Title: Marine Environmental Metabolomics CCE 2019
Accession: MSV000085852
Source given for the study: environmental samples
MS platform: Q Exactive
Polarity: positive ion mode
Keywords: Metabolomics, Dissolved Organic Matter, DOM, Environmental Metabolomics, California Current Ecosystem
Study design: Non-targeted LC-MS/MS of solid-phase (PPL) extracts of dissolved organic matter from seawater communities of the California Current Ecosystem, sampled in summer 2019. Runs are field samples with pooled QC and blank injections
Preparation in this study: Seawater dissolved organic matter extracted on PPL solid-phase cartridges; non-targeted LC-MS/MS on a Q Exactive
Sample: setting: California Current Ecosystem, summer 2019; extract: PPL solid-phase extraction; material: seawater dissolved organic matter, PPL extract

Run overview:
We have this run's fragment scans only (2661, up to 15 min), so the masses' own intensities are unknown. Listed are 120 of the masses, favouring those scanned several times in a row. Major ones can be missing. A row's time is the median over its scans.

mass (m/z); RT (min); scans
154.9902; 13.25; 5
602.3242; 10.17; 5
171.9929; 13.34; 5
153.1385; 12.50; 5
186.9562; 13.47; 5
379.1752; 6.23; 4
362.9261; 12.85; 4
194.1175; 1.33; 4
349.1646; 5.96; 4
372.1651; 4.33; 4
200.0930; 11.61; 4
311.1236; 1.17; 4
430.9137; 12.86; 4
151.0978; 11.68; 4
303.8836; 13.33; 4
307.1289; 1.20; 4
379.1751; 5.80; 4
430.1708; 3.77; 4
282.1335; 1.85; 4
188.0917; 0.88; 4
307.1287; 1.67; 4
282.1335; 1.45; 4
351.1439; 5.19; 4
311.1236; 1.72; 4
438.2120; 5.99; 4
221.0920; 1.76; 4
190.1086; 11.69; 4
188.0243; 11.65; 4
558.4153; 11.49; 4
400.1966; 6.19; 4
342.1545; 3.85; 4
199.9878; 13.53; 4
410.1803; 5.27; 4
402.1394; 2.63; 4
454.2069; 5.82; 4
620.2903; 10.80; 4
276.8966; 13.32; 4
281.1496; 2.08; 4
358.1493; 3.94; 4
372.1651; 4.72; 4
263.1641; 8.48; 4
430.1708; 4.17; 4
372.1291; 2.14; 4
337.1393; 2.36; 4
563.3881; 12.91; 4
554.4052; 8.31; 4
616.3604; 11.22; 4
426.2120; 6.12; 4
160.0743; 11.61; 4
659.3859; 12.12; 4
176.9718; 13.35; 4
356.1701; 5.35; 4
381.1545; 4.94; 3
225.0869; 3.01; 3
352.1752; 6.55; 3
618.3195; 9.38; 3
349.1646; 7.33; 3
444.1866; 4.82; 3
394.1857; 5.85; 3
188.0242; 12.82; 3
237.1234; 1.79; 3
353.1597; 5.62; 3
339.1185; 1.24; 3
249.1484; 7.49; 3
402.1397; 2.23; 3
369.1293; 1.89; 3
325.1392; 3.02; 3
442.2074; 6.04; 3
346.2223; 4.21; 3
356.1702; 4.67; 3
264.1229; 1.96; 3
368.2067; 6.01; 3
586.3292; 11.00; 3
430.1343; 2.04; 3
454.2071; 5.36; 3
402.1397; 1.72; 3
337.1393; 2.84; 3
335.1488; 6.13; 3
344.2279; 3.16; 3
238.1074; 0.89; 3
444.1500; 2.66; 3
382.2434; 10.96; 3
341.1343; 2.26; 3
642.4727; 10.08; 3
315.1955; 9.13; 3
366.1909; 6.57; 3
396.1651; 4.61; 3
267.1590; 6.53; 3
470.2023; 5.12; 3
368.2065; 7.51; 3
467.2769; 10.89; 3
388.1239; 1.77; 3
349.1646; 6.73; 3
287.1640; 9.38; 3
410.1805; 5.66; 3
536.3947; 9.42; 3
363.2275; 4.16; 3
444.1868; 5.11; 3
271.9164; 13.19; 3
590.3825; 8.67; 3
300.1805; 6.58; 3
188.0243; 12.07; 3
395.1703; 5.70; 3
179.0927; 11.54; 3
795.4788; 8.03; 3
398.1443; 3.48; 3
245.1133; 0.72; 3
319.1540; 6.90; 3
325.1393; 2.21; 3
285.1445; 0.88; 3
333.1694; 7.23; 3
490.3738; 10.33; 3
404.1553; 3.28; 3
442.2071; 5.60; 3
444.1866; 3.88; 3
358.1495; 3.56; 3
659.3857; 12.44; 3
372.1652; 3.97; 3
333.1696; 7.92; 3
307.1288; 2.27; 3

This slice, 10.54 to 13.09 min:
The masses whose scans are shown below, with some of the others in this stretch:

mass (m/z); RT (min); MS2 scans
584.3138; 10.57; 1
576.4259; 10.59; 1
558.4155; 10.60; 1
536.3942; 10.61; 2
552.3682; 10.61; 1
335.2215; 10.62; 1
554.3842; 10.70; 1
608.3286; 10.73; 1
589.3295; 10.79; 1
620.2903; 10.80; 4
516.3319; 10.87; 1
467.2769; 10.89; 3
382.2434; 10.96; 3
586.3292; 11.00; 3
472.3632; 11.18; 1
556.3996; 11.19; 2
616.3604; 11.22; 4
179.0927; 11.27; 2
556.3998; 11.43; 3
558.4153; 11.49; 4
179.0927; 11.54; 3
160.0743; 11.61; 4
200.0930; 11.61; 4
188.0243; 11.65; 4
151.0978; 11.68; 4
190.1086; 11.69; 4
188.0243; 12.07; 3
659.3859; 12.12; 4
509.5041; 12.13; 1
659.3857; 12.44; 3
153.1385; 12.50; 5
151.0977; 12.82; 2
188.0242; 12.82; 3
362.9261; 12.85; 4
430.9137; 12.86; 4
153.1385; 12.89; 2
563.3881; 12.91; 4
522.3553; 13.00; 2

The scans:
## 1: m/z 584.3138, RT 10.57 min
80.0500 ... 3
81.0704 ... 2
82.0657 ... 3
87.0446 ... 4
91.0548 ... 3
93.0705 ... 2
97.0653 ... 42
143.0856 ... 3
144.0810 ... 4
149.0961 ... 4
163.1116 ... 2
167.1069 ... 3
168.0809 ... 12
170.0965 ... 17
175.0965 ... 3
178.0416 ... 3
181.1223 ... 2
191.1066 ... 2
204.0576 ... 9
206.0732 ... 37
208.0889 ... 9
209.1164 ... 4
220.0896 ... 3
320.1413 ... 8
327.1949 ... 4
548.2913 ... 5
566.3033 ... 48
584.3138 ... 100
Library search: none. Formula: undetermined. Low-mass fragments fit 170.0965 C12H12N+, 149.0961 C10H13O+, 144.0810 C10H10N+, 143.0856 C11H11+, 97.0653 C6H9O+, 91.0548 C7H7+, 87.0446 C4H7O2+, 82.0657 C5H8N+, 80.0500 C5H6N+.

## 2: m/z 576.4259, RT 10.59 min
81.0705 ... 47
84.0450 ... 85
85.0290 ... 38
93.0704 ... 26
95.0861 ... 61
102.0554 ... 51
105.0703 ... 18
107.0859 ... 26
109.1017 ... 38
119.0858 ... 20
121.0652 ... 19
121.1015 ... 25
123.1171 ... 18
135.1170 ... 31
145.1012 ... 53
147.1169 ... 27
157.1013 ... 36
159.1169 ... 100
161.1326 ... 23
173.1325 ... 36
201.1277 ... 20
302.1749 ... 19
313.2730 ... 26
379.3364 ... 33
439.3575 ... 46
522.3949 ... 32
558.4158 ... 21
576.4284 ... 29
The ion is C34H58NO6+.
Peaks:
81.0705 C6H9+
84.0450 C4H6NO+
85.0290 C4H5O2+
93.0704 C7H9+
95.0861 C7H11+
102.0554 C4H8NO2+
105.0703 C8H9+
107.0859 C8H11+
109.1017 C8H13+
119.0858 C9H11+
121.0652 C8H9O+
123.1171 C9H15+
135.1170 C10H15+
147.1169 C11H15+
157.1013 C12H13+
159.1169 C12H15+
161.1326 C12H17+
173.1325 C13H17+
201.1277 C14H17O+
379.3364 C28H43+
439.3575 C30H47O2+
522.3949 C34H52NO3+ (3 H2O lost)
558.4158 C34H56NO5+ (H2O lost)
576.4284 precursor

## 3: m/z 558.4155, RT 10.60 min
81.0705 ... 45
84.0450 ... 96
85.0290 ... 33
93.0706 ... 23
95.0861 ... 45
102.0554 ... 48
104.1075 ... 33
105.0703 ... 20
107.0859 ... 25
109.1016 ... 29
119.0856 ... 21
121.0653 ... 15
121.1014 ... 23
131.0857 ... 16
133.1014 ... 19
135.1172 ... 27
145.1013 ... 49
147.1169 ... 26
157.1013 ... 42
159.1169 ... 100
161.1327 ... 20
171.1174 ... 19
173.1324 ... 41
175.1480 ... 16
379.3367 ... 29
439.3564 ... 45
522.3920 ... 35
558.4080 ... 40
Ion C34H56NO5+, likely [M+H]+ of C34H55NO5; structure open.
Peaks:
81.0705 C6H9+
84.0450 C4H6NO+
85.0290 C4H5O2+
93.0706 C7H9+
95.0861 C7H11+
102.0554 C4H8NO2+
104.1075 C5H14NO+
105.0703 C8H9+
107.0859 C8H11+
109.1016 C8H13+
119.0856 C9H11+
121.0653 C8H9O+
131.0857 C10H11+
135.1172 C10H15+
147.1169 C11H15+
157.1013 C12H13+
159.1169 C12H15+
161.1327 C12H17+
171.1174 C13H15+
173.1324 C13H17+
175.1480 C13H19+
379.3367 C28H43+

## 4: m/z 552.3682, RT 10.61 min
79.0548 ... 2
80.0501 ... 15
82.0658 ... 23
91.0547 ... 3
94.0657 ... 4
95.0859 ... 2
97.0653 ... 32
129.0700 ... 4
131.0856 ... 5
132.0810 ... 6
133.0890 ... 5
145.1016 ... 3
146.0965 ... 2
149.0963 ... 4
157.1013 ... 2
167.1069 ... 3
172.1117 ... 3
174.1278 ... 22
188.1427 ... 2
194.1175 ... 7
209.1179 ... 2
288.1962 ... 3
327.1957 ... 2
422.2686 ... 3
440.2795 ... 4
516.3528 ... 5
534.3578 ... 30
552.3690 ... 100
The ion is C34H50NO5+.
Peaks:
79.0548 C6H7+
80.0501 C5H6N+
82.0658 C5H8N+
91.0547 C7H7+
94.0657 C6H8N+
95.0859 C7H11+
97.0653 C6H9O+
129.0700 C10H9+
131.0856 C10H11+
132.0810 C9H10N+
146.0965 C10H12N+
149.0963 C10H13O+
157.1013 C12H13+
167.1069 C10H15O2+
172.1117 C12H14N+
174.1278 C12H16N+
194.1175 C11H16NO2+
209.1179 C12H17O3+
288.1962 C18H26NO2+
327.1957 C21H27O3+
440.2795 C27H38NO4+
534.3578 C34H48NO4+ (H2O lost)
552.3690 precursor

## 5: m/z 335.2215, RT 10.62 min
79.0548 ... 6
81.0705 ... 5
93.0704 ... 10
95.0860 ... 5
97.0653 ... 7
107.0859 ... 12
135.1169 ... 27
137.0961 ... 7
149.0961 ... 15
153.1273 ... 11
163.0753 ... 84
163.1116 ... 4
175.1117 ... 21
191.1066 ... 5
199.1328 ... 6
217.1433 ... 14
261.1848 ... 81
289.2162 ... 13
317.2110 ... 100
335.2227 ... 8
Ion C20H31O4+, likely [M+H]+ of C20H30O4; structure open.
Peaks:
79.0548 C6H7+
81.0705 C6H9+
93.0704 C7H9+
95.0860 C7H11+
97.0653 C6H9O+
107.0859 C8H11+
135.1169 C10H15+
137.0961 C9H13O+
149.0961 C10H13O+
153.1273 C10H17O+
163.0753 C10H11O2+
163.1116 C11H15O+
175.1117 C12H15O+
191.1066 C12H15O2+
199.1328 C11H19O3+
217.1433 C11H21O4+
261.1848 C17H25O2+ (C3H6O2 lost)
289.2162 C19H29O2+ (CH2O2 lost)
335.2227 precursor

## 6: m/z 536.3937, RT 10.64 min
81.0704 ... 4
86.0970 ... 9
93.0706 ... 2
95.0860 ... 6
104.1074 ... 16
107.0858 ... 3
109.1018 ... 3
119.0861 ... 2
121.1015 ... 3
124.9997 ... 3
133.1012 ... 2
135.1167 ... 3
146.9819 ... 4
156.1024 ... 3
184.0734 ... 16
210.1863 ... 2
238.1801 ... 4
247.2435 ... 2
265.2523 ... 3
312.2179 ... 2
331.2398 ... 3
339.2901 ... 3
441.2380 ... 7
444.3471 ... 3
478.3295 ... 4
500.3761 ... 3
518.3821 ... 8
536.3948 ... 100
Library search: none. Formula: undetermined. Low-mass fragments fit 156.1024 C8H14NO2+, 119.0861 C9H11+, 109.1018 C8H13+, 107.0858 C8H11+, 104.1074 C5H14NO+, 95.0860 C7H11+, 93.0706 C7H9+, 86.0970 C5H12N+, 81.0704 C6H9+.

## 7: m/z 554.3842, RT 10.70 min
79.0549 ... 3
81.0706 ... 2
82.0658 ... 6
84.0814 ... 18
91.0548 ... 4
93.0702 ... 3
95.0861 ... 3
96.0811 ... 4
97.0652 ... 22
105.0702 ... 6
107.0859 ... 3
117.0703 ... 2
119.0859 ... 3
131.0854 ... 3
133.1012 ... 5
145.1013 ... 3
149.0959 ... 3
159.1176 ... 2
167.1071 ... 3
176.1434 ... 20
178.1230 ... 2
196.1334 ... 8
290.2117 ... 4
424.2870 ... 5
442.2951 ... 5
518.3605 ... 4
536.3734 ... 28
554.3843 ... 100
The ion is C34H52NO5+.
Peaks:
79.0549 C6H7+
81.0706 C6H9+
82.0658 C5H8N+
84.0814 C5H10N+
91.0548 C7H7+
93.0702 C7H9+
95.0861 C7H11+
96.0811 C6H10N+
97.0652 C6H9O+
105.0702 C8H9+
107.0859 C8H11+
117.0703 C9H9+
119.0859 C9H11+
131.0854 C10H11+
149.0959 C10H13O+
159.1176 C12H15+
167.1071 C10H15O2+
176.1434 C12H18N+
178.1230 C11H16NO+
196.1334 C11H18NO2+
290.2117 C18H28NO2+
424.2870 C27H38NO3+
554.3843 precursor

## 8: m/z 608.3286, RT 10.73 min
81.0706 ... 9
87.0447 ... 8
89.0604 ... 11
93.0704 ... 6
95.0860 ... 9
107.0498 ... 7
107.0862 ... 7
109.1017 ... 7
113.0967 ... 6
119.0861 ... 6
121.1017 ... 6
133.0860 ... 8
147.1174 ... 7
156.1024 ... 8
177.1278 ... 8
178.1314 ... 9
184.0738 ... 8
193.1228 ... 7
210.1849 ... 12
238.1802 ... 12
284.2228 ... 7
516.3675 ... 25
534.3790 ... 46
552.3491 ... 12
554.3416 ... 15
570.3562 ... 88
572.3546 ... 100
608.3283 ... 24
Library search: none. Formula: undetermined. Mass differences fit HCl to 572.3546. Low-mass fragments fit 156.1024 C8H14NO2+, 147.1174 C11H15+, 119.0861 C9H11+, 113.0967 C7H13O+, 109.1017 C8H13+, 107.0862 C8H11+, 107.0498 C7H7O+, 95.0860 C7H11+, 93.0704 C7H9+, 89.0604 C4H9O2+, 87.0447 C4H7O2+, 81.0706 C6H9+.

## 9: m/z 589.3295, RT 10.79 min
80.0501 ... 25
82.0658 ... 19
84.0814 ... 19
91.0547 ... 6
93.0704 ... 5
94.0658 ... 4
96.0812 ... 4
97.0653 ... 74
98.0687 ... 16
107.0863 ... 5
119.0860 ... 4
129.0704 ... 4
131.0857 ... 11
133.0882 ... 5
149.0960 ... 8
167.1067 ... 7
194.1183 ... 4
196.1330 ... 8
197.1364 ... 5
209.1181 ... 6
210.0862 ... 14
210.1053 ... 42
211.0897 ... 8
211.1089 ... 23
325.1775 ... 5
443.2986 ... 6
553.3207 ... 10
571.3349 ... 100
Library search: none. Formula: undetermined. Low-mass fragments fit 131.0857 C10H11+, 97.0653 C6H9O+, 93.0704 C7H9+, 91.0547 C7H7+, 84.0814 C5H10N+, 82.0658 C5H8N+, 80.0501 C5H6N+.

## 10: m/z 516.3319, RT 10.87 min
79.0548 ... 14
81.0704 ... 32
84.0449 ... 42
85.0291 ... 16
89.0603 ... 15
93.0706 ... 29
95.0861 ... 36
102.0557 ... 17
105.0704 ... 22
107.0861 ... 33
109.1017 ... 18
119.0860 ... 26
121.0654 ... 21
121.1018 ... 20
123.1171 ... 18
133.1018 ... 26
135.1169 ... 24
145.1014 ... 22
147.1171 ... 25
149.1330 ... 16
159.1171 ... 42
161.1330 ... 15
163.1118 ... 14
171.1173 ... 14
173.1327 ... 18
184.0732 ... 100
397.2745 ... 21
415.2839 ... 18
Level 4: C30H46NO6+.
Peaks:
79.0548 C6H7+
81.0704 C6H9+
84.0449 C4H6NO+
85.0291 C4H5O2+
93.0706 C7H9+
95.0861 C7H11+
102.0557 C4H8NO2+
105.0704 C8H9+
107.0861 C8H11+
109.1017 C8H13+
119.0860 C9H11+
121.0654 C8H9O+
123.1171 C9H15+
135.1169 C10H15+
147.1171 C11H15+
149.1330 C11H17+
159.1171 C12H15+
161.1330 C12H17+
163.1118 C11H15O+
171.1173 C13H15+
173.1327 C13H17+
397.2745 C26H37O3+

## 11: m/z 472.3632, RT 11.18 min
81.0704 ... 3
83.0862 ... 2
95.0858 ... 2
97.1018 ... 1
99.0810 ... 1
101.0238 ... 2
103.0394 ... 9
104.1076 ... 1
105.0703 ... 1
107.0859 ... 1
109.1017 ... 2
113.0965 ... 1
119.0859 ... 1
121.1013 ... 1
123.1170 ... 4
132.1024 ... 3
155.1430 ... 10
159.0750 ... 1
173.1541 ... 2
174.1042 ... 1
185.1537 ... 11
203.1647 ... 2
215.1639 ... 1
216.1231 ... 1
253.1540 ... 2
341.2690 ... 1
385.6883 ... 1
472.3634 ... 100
Tentative composition C26H50NO6+.
Peaks:
81.0704 C6H9+
83.0862 C6H11+
95.0858 C7H11+
97.1018 C7H13+
99.0810 C6H11O+
101.0238 C4H5O3+
103.0394 C4H7O3+
104.1076 C5H14NO+
105.0703 C8H9+
107.0859 C8H11+
109.1017 C8H13+
113.0965 C7H13O+
119.0859 C9H11+
123.1170 C9H15+
132.1024 C6H14NO2+
155.1430 C10H19O+
173.1541 C10H21O2+
185.1537 C11H21O2+
203.1647 C11H23O3+
215.1639 C12H23O3+
216.1231 C10H18NO4+
341.2690 C20H37O4+
472.3634 precursor

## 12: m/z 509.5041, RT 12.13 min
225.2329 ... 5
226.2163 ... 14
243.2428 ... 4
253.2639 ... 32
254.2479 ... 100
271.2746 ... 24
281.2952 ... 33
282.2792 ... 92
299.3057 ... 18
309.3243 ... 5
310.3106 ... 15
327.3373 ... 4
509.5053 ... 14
Ion C32H65N2O2+, likely [M+H]+ of C32H64N2O2; structure open. Class: Fatty Acyls.
Possible structures for C32H64N2O2 [M+H]+ (probability):
N-[2-(tetradecanoylamino)ethyl]hexadecanamide, CCCCCCCCCCCCCCCC(=O)NCCNC(=O)CCCCCCCCCCCCC 0.50
something else 0.50
Peaks:
225.2329 C14H29N2+
226.2163 C14H28NO+
253.2639 C16H33N2+
254.2479 C16H32NO+
271.2746 C16H35N2O+
281.2952 C18H37N2+
282.2792 C18H36NO+
299.3057 C18H39N2O+
310.3106 C20H40NO+
327.3373 C20H43N2O+
509.5053 precursor

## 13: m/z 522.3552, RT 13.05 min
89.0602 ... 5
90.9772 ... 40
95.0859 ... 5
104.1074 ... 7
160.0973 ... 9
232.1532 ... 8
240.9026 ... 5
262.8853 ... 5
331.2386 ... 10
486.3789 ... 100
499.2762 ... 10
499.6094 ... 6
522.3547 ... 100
Tentative composition C26H53NO7P+. The call may need more than this one scan.

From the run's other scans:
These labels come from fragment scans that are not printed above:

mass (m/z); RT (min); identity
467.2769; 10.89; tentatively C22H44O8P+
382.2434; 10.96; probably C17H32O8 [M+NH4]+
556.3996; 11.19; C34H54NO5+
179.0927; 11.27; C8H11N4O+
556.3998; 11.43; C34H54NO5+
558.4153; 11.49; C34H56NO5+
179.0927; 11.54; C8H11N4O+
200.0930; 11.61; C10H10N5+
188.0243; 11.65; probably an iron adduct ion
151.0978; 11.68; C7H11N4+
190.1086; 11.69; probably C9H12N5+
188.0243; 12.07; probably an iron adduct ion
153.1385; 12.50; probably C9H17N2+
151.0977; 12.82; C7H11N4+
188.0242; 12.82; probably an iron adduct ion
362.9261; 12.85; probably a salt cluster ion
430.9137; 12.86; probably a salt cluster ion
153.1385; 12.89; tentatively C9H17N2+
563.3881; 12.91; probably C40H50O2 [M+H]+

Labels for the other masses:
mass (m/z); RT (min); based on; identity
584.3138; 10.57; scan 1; unlabelled
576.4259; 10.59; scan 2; C34H58NO6+
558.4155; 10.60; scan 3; probably C34H55NO5 [M+H]+
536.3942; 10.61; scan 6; unlabelled
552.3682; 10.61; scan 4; C34H50NO5+
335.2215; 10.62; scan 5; probably C20H30O4 [M+H]+
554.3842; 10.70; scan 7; C34H52NO5+
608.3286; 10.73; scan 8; unlabelled
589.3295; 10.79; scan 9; unlabelled
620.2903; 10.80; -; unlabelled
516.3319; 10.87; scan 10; C30H46NO6+
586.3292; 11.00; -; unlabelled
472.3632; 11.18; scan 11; tentatively C26H50NO6+
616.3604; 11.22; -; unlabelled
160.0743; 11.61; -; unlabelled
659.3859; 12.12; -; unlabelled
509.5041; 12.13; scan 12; probably C32H64N2O2 [M+H]+
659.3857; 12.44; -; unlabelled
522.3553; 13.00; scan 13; tentatively C26H53NO7P+